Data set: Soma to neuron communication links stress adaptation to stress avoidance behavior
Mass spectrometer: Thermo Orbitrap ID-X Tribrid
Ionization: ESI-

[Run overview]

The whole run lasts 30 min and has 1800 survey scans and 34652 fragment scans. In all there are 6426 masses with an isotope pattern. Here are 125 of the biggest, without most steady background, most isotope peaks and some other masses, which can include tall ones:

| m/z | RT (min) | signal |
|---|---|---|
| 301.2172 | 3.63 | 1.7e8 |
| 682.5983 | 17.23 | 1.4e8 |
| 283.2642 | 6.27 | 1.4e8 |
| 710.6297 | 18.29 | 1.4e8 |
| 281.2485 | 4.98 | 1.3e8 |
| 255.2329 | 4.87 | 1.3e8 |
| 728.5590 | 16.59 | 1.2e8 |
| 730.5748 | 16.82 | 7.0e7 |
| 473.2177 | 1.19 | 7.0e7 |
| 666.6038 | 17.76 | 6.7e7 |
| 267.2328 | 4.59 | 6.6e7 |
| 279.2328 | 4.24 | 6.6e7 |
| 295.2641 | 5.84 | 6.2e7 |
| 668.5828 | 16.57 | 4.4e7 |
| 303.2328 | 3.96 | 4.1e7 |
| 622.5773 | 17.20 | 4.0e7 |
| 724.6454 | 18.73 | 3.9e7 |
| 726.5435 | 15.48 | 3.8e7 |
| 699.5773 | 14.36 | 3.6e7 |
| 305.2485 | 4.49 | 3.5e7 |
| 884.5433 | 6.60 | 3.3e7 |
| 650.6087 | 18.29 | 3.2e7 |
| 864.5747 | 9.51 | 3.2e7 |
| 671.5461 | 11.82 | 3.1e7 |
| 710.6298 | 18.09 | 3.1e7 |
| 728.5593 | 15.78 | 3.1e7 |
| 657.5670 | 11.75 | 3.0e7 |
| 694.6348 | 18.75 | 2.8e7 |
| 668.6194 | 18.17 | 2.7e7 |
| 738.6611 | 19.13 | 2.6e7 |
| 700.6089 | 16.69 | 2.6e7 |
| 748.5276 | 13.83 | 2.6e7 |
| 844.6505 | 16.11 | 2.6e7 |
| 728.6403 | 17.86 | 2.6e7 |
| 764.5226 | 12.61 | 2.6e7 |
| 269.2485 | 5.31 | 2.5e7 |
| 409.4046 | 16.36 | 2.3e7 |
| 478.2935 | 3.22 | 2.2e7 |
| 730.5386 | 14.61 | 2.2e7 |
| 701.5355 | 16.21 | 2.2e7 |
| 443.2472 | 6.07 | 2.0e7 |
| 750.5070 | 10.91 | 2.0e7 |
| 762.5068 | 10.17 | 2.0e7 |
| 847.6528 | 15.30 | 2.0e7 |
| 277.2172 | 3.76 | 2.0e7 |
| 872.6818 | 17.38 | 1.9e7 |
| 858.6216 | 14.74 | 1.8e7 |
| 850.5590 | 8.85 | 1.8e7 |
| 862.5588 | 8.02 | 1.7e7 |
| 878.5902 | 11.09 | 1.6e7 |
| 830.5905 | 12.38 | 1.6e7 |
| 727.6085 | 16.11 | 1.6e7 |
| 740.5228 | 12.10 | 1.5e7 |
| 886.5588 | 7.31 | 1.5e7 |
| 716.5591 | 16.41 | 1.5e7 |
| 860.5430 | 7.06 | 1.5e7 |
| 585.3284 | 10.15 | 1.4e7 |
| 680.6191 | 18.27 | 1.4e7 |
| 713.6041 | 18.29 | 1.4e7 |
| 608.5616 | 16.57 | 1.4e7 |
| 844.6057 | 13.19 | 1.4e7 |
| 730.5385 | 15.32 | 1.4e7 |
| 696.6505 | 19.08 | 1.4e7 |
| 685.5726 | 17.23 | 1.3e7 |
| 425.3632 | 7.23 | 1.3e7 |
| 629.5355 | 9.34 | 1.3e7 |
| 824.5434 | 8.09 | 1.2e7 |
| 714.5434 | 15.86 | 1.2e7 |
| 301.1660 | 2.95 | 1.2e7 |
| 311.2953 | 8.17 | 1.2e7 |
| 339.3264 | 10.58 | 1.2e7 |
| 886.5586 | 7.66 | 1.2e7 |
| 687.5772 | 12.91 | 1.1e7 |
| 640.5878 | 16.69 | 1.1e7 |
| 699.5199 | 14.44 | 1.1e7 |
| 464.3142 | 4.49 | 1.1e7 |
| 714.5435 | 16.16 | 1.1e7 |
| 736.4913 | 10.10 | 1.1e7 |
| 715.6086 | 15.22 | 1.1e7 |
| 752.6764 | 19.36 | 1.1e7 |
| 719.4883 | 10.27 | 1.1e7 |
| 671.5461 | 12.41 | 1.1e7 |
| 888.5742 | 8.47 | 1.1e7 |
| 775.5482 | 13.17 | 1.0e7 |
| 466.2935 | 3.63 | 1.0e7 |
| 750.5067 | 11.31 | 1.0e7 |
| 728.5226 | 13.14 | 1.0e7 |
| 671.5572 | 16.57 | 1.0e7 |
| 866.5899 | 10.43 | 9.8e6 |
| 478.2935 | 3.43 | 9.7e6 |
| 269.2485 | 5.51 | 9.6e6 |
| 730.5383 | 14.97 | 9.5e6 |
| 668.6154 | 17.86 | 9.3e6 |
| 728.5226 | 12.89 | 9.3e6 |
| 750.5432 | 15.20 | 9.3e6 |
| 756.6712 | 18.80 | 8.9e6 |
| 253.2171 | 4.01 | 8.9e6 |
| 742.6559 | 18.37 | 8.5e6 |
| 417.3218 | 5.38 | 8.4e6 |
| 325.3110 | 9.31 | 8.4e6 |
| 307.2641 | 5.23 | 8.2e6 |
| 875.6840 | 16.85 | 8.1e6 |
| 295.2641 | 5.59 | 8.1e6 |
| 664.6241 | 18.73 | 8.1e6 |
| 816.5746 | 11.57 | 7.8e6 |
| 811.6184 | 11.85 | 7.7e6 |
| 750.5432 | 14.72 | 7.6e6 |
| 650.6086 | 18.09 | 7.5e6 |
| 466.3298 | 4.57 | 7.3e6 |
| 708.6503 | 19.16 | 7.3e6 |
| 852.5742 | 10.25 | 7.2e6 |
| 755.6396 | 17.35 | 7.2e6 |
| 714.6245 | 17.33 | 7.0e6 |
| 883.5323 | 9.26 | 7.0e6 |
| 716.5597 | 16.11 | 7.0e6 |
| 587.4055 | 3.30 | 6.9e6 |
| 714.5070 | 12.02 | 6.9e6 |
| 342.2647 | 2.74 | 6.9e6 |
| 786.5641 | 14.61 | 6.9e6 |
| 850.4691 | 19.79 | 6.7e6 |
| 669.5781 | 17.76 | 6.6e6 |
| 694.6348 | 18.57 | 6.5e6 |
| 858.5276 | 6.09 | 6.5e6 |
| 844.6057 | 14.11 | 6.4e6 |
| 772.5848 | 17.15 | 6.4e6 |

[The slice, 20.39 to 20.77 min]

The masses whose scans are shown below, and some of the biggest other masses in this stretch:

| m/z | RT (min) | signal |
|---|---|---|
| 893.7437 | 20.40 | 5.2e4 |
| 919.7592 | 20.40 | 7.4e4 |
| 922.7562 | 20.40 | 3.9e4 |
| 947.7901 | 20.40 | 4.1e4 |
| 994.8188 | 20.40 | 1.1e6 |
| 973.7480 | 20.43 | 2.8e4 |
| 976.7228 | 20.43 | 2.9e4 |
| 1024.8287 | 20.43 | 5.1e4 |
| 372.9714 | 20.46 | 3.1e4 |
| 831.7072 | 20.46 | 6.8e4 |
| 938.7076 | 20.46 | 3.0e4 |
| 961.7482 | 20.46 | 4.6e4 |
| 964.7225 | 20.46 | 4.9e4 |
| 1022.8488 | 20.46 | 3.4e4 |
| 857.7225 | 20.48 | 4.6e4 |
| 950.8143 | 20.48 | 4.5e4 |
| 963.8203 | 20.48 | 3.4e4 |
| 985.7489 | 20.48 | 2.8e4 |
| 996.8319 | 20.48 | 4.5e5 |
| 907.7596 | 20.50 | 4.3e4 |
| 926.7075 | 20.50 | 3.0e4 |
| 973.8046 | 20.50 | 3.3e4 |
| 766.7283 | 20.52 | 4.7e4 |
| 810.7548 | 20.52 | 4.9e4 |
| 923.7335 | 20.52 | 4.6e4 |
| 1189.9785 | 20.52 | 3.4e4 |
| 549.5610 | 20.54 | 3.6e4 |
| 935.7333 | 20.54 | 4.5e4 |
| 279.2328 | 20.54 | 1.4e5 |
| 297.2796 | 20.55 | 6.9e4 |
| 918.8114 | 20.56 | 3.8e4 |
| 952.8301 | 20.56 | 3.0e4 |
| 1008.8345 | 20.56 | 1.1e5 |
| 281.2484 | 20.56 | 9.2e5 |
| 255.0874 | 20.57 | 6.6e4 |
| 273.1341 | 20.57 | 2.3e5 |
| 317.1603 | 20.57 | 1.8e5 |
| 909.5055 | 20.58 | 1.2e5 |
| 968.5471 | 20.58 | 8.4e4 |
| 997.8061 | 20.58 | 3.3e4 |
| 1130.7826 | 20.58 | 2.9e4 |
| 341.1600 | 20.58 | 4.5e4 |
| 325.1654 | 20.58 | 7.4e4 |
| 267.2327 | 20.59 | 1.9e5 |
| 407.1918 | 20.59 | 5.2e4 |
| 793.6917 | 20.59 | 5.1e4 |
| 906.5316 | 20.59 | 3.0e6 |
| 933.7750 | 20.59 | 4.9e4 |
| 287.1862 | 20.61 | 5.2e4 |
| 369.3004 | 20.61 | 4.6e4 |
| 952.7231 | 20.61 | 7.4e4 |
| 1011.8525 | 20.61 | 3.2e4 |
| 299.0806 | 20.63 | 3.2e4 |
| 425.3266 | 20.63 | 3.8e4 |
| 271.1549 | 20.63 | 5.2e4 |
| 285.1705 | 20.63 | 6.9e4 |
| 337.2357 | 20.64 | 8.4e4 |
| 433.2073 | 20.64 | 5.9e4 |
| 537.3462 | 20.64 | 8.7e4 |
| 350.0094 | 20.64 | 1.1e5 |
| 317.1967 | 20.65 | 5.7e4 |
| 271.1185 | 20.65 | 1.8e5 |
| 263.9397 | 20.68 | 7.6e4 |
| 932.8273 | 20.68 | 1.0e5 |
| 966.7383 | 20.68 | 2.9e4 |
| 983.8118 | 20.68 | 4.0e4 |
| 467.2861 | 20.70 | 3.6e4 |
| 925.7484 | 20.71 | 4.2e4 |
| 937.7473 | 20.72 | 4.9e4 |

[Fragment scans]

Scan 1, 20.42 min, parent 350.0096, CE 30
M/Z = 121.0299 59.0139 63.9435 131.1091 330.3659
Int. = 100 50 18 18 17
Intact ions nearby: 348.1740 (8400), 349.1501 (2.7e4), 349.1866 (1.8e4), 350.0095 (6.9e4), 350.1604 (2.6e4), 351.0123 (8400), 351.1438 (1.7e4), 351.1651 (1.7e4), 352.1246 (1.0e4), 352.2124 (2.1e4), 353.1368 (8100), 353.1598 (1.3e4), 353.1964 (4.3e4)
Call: Candidate ion formulas, none certain: C16H7F3NO3S-, score 0.09.

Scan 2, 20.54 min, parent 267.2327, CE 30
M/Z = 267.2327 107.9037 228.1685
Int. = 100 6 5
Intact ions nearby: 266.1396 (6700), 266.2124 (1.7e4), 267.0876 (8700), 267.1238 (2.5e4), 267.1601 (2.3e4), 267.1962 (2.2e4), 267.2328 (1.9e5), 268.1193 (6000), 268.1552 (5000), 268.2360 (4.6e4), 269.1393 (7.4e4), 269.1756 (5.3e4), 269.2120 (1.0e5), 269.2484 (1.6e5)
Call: Tentative composition C17H31O2-. Another ion of the same compound would help confirm this.

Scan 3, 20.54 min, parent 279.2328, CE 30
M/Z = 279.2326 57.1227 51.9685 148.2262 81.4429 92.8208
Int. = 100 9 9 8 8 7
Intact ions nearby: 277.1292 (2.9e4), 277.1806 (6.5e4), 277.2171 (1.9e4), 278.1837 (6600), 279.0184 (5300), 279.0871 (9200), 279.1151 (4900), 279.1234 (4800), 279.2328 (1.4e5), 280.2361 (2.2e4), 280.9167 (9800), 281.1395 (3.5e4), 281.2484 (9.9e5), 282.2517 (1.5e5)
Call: Tentative composition C18H31O2-. This scan alone may not settle the call.

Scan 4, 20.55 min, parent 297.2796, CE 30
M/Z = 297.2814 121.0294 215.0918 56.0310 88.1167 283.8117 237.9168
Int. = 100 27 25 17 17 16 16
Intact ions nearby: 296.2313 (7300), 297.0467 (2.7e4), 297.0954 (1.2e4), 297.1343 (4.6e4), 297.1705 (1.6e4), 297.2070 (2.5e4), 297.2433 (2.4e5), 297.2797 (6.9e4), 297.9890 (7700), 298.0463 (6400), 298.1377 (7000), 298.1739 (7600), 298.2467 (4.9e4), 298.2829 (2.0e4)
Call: Tentative composition C19H37O2-. The spectrum may be mixed.

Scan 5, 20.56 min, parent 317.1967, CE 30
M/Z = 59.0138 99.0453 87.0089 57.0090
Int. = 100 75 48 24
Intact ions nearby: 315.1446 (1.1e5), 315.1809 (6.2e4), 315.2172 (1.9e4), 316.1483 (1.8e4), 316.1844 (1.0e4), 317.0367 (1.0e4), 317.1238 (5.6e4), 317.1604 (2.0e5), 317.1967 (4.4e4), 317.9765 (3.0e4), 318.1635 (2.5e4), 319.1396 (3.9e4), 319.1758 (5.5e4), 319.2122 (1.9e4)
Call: Ion formula C16H29O6-; adduct and structure open. Estimated probability 0.94.
Fragment ions:
  m/z 99.0453 C5H7O2-
  m/z 87.0089 C3H3O3-
  m/z 59.0138 C2H3O2-

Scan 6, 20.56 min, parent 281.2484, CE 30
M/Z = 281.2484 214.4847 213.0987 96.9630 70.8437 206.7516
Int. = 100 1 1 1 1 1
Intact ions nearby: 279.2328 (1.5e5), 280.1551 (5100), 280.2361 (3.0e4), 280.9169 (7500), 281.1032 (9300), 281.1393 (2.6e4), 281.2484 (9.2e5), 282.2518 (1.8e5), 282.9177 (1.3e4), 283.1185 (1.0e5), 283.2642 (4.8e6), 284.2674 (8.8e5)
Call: Tentative composition C18H33O2-. May be an in-source fragment.

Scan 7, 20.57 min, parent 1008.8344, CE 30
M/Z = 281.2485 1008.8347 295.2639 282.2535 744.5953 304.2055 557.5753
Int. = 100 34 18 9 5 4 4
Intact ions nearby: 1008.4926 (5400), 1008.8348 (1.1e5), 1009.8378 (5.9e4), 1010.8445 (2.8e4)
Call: Tentative composition C60H115NO8P-.
Fragment ions:
  m/z 1008.8347 C60H115NO8P- precursor
  m/z 295.2639 C19H35O2-
  m/z 281.2485 C18H33O2-

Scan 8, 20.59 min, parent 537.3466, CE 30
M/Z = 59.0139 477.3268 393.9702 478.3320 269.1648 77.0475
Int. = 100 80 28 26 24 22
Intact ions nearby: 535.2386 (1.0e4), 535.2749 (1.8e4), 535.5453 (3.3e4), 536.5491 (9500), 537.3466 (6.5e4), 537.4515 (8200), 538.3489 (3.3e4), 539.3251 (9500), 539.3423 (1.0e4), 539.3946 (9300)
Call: Precursor loses C2H4O2 to 477.3268.

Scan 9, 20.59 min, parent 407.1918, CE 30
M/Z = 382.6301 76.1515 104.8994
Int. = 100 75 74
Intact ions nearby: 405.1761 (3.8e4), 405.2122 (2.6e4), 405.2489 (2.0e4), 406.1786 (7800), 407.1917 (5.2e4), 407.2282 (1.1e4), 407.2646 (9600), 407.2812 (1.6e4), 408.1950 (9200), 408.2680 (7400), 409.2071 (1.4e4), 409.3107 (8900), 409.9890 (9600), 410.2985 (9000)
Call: Tentative composition C18H31O10-. This scan alone may not settle the call. Much of the strong signal is not assigned to this ion.

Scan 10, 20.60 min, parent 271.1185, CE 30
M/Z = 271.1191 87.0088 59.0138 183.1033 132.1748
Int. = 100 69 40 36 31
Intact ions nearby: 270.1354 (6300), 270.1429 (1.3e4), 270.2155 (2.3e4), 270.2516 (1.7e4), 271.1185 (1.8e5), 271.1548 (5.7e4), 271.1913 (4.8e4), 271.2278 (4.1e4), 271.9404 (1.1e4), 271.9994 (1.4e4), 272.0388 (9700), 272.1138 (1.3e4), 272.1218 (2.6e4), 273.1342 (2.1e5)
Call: Tentative composition C13H19O6-. Estimated probability 0.87.
Fragment ions:
  m/z 271.1191 C13H19O6- precursor
  m/z 183.1033 C10H15O3- (C3H4O3 lost)
  m/z 87.0088 C3H3O3- (C10H16O3 lost)
  m/z 59.0138 C2H3O2-

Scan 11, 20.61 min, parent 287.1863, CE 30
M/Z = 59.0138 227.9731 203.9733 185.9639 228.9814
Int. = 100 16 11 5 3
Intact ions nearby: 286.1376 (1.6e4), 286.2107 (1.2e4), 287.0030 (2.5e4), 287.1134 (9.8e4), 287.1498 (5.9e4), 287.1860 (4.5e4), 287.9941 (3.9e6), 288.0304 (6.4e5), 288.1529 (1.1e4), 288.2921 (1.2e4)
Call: Tentative composition C15H27O5-. Another ion of the same compound would help confirm this. Estimated probability 0.81. The spectrum may be mixed.
Fragment ions:
  m/z 59.0138 C2H3O2-

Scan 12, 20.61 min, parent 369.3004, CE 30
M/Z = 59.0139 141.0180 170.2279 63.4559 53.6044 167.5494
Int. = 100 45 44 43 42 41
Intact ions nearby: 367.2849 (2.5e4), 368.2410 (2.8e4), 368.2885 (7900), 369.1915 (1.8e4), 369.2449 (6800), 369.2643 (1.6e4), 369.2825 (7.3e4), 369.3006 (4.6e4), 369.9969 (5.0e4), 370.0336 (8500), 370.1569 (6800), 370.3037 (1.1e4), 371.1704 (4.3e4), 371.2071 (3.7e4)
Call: Ion C22H41O4-, likely [M-H]- of C22H42O4; structure open. The spectrum may be mixed.

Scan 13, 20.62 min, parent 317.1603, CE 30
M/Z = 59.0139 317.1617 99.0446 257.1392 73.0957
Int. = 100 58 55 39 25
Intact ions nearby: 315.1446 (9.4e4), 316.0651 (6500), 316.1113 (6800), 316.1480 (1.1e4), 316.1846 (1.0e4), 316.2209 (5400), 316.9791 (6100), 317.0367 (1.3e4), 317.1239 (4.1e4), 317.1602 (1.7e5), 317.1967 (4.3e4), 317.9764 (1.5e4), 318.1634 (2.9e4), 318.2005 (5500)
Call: Ion formula C15H25O7-; adduct and structure open. Estimated probability 0.94.
Fragment ions:
  m/z 317.1617 C15H25O7- precursor
  m/z 257.1392 C13H21O5- (C2H4O2 lost)
  m/z 99.0446 C5H7O2-
  m/z 59.0139 C2H3O2-

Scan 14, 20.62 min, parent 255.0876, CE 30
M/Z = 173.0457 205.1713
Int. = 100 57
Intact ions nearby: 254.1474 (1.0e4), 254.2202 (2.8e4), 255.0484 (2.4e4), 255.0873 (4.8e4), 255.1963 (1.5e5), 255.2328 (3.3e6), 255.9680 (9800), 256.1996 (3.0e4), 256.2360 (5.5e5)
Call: Ion formula C12H15O6-; adduct and structure open. This scan alone may not settle the call. Estimated probability 0.93. The spectrum may be mixed.
Fragment ions:
  m/z 173.0457 C7H9O5- (C5H6O lost)

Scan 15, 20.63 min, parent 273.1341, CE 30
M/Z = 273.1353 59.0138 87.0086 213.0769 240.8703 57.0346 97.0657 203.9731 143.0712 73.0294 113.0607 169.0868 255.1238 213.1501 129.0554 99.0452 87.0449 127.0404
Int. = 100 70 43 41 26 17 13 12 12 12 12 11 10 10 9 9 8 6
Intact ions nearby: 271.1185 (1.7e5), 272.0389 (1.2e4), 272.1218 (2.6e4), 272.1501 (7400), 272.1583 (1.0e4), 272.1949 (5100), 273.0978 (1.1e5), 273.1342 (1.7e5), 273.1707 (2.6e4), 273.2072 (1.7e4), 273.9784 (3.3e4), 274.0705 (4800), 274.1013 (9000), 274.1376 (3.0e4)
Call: Tentative composition C13H21O6-. Estimated probability 0.75.
Fragment ions:
  m/z 273.1353 C13H21O6- precursor
  m/z 255.1238 C13H19O5- (H2O lost)
  m/z 213.0769 C10H13O5- (C3H8O lost)
  m/z 169.0868 C9H13O3- (C4H8O3 lost)
  m/z 143.0712 C7H11O3- (C6H10O3 lost)
  m/z 129.0554 C6H9O3- (C7H12O3 lost)
  m/z 127.0404 C6H7O3- (C7H14O3 lost)
  m/z 113.0607 C6H9O2- (C7H12O4 lost)
  m/z 99.0452 C5H7O2- (C8H14O4 lost)
  m/z 97.0657 C6H9O- (C7H12O5 lost)
  m/z 87.0449 C4H7O2- (C9H14O4 lost)
  m/z 87.0086 C3H3O3- (C10H18O3 lost)
  m/z 73.0294 C3H5O2-
  m/z 59.0138 C2H3O2-
  m/z 57.0346 C3H5O-

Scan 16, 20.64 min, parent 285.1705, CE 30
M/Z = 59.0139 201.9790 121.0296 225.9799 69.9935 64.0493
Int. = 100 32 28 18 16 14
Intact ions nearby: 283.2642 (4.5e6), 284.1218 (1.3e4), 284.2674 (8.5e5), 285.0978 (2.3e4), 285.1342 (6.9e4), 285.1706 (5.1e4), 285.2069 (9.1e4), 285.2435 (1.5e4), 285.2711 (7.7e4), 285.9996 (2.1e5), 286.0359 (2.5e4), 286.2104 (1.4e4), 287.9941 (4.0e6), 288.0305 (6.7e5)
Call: Tentative composition C15H25O5-. This scan alone may not settle the call. Estimated probability 0.83. The spectrum may be mixed.
Fragment ions:
  m/z 121.0296 C7H5O2-
  m/z 59.0139 C2H3O2-

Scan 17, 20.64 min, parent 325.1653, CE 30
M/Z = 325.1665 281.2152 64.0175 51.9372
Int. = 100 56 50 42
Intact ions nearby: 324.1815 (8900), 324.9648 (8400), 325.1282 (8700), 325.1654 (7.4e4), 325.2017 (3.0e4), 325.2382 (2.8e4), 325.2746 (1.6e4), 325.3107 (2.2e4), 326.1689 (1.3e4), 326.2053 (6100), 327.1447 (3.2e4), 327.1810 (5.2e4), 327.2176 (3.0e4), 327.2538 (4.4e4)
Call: Tentative composition C17H25O6-. This scan alone may not settle the call. The spectrum may be mixed.

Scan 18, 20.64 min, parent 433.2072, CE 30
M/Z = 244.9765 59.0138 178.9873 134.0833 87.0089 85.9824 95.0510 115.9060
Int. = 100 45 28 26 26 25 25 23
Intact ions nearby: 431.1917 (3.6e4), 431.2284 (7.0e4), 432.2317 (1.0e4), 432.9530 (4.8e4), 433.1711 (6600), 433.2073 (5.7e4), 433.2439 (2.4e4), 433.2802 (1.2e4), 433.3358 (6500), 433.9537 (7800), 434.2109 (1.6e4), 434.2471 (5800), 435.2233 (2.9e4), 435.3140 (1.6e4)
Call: Tentative composition C20H33O10-. Another ion of the same compound would help confirm this. Much of the strong signal is not assigned to this ion. The spectrum may be mixed.

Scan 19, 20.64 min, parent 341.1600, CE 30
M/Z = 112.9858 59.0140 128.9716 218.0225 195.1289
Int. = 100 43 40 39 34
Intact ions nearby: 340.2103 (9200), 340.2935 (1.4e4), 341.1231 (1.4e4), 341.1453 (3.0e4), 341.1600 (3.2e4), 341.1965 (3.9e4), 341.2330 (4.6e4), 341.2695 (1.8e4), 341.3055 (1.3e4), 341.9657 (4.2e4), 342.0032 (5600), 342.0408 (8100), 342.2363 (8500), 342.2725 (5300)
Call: Tentative composition C17H25O7-. Another ion of the same compound would help confirm this. Much of the strong signal is not assigned to this ion. The spectrum may be mixed.

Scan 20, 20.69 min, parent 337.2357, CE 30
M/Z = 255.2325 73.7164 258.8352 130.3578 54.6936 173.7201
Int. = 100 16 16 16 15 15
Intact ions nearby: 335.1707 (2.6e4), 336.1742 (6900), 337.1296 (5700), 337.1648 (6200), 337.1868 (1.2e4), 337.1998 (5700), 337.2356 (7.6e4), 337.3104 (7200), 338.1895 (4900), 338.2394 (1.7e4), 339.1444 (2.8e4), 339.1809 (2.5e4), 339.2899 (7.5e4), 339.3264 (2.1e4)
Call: Ion C18H34NaO4-, likely [M-H+HCOONa]- of C17H34O2; structure open. Another ion of the same compound would help confirm this. Estimated probability 0.82.
Fragment ions:
  m/z 255.2325 C16H31O2- (C2H3NaO2 lost)

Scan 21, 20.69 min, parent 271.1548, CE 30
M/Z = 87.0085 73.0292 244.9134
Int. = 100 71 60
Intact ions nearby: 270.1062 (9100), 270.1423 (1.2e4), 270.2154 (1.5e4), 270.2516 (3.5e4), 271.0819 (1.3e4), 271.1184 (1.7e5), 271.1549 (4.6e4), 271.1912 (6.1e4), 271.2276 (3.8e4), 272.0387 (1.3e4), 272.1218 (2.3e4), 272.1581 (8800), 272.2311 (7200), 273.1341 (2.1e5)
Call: Ion formula C14H23O5-; adduct and structure open. This scan alone may not settle the call. Estimated probability 0.91. The spectrum may be mixed.
Fragment ions:
  m/z 87.0085 C3H3O3- (C11H20O2 lost)
  m/z 73.0292 C3H5O2- (C11H18O3 lost)

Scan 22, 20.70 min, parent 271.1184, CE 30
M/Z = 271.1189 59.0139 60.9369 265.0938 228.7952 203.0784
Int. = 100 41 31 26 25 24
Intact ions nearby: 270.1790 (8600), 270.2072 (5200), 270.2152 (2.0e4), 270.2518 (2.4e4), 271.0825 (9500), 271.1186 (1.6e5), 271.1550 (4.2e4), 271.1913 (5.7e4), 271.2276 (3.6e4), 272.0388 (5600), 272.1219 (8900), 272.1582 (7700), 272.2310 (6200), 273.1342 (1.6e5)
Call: Ion formula C13H19O6-; adduct and structure open. This scan alone may not settle the call.

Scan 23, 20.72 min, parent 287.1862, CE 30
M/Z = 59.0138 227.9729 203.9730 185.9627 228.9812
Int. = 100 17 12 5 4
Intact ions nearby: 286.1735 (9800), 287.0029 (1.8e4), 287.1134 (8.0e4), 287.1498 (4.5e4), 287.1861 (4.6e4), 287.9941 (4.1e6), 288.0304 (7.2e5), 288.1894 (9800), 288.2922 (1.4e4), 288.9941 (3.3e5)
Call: Tentative composition C15H27O5-. Another ion of the same compound would help confirm this. Estimated probability 0.89. The spectrum may be mixed.
Fragment ions:
  m/z 59.0138 C2H3O2-

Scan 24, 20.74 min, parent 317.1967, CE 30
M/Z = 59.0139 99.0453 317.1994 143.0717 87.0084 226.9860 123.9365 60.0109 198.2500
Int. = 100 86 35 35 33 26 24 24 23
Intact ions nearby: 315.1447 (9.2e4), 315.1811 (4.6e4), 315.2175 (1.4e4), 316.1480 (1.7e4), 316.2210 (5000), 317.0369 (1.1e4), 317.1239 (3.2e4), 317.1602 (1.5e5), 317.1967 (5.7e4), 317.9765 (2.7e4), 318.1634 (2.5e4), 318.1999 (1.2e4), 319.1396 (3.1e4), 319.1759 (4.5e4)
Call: Tentative composition C16H29O6-. Estimated probability 0.57. The spectrum may be mixed.
Fragment ions:
  m/z 317.1994 C16H29O6- precursor
  m/z 143.0717 C7H11O3- (C9H18O3 lost)
  m/z 99.0453 C5H7O2-
  m/z 87.0084 C3H3O3-
  m/z 59.0139 C2H3O2-

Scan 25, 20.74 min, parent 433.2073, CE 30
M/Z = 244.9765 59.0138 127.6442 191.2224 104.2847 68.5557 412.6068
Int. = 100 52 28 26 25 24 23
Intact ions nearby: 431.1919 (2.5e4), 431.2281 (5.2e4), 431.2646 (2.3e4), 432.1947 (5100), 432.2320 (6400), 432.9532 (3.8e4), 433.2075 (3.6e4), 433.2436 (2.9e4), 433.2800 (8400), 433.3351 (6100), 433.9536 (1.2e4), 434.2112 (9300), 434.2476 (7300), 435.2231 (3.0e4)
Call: Tentative composition C20H33O10-. This scan alone may not settle the call. Much of the strong signal is not assigned to this ion. The spectrum may be mixed.

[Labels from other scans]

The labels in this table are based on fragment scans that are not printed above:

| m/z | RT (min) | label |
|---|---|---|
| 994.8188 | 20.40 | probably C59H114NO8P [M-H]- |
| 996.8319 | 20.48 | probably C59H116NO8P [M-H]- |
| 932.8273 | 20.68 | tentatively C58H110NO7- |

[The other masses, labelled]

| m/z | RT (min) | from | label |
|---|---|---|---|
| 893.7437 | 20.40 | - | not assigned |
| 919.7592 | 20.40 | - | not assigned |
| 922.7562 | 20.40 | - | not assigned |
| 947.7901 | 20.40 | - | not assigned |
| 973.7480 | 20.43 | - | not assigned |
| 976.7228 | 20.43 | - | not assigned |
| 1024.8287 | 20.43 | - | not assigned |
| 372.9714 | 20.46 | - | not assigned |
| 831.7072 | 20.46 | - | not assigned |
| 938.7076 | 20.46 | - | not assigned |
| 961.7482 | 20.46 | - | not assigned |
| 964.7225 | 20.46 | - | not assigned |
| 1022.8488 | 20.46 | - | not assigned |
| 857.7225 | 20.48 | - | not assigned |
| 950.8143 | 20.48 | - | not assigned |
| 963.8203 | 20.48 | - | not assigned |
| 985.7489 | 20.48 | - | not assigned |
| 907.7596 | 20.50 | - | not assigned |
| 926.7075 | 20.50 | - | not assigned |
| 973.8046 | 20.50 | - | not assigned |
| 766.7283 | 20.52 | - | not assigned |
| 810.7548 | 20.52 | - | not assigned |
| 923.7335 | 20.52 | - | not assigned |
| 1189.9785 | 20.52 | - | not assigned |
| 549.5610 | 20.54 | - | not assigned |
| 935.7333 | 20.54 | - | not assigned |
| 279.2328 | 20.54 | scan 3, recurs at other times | tentatively C18H31O2- (perhaps background, or a peak's tail) |
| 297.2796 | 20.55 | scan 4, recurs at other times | tentatively C19H37O2- (the spectrum may be mixed) (perhaps background, or a peak's tail) |
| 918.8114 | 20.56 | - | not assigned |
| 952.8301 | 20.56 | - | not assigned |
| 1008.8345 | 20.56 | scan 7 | tentatively C60H115NO8P- |
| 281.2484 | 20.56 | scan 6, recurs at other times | tentatively C18H33O2- (perhaps background, or a peak's tail) |
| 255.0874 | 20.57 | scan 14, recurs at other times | probably C12H15O6- (the spectrum may be mixed) (perhaps background, or a peak's tail) |
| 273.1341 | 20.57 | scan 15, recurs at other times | tentatively C13H21O6- (perhaps background, or a peak's tail) |
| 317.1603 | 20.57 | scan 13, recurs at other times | C15H25O7- (perhaps background, or a peak's tail) |
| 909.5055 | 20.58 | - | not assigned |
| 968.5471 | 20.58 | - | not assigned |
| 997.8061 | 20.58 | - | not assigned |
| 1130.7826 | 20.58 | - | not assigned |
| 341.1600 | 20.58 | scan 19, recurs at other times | tentatively C17H25O7- (the spectrum may be mixed) (perhaps background, or a peak's tail) |
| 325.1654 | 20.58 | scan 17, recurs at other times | tentatively C17H25O6- (the spectrum may be mixed) (perhaps background, or a peak's tail) |
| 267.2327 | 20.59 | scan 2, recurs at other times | tentatively C17H31O2- (perhaps background, or a peak's tail) |
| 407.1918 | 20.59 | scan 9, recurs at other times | tentatively C18H31O10- (the spectrum may be mixed) (perhaps background, or a peak's tail) |
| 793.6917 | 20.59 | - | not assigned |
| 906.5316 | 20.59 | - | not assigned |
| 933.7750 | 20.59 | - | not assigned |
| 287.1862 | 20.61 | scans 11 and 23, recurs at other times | tentatively C15H27O5- (the spectrum may be mixed) (perhaps background, or a peak's tail) |
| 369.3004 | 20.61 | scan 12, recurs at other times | probably C22H42O4 [M-H]- (the spectrum may be mixed) (perhaps background, or a peak's tail) |
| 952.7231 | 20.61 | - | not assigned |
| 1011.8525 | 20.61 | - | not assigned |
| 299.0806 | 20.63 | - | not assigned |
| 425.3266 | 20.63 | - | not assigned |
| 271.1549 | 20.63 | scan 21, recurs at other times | probably C14H23O5- (the spectrum may be mixed) (perhaps background, or a peak's tail) |
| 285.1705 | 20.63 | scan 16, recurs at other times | tentatively C15H25O5- (the spectrum may be mixed) (perhaps background, or a peak's tail) |
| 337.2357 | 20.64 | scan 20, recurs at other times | probably C17H34O2 [M-H+HCOONa]- (perhaps background, or a peak's tail) |
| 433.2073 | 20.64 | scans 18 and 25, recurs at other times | tentatively C20H33O10- (the spectrum may be mixed) (perhaps background, or a peak's tail) |
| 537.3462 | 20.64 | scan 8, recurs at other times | not assigned (perhaps background, or a peak's tail) |
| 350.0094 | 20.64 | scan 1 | not assigned |
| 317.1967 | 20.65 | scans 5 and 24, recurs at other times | C16H29O6- (perhaps background, or a peak's tail) |
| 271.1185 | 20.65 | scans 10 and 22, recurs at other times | tentatively C13H19O6- (perhaps background, or a peak's tail) |
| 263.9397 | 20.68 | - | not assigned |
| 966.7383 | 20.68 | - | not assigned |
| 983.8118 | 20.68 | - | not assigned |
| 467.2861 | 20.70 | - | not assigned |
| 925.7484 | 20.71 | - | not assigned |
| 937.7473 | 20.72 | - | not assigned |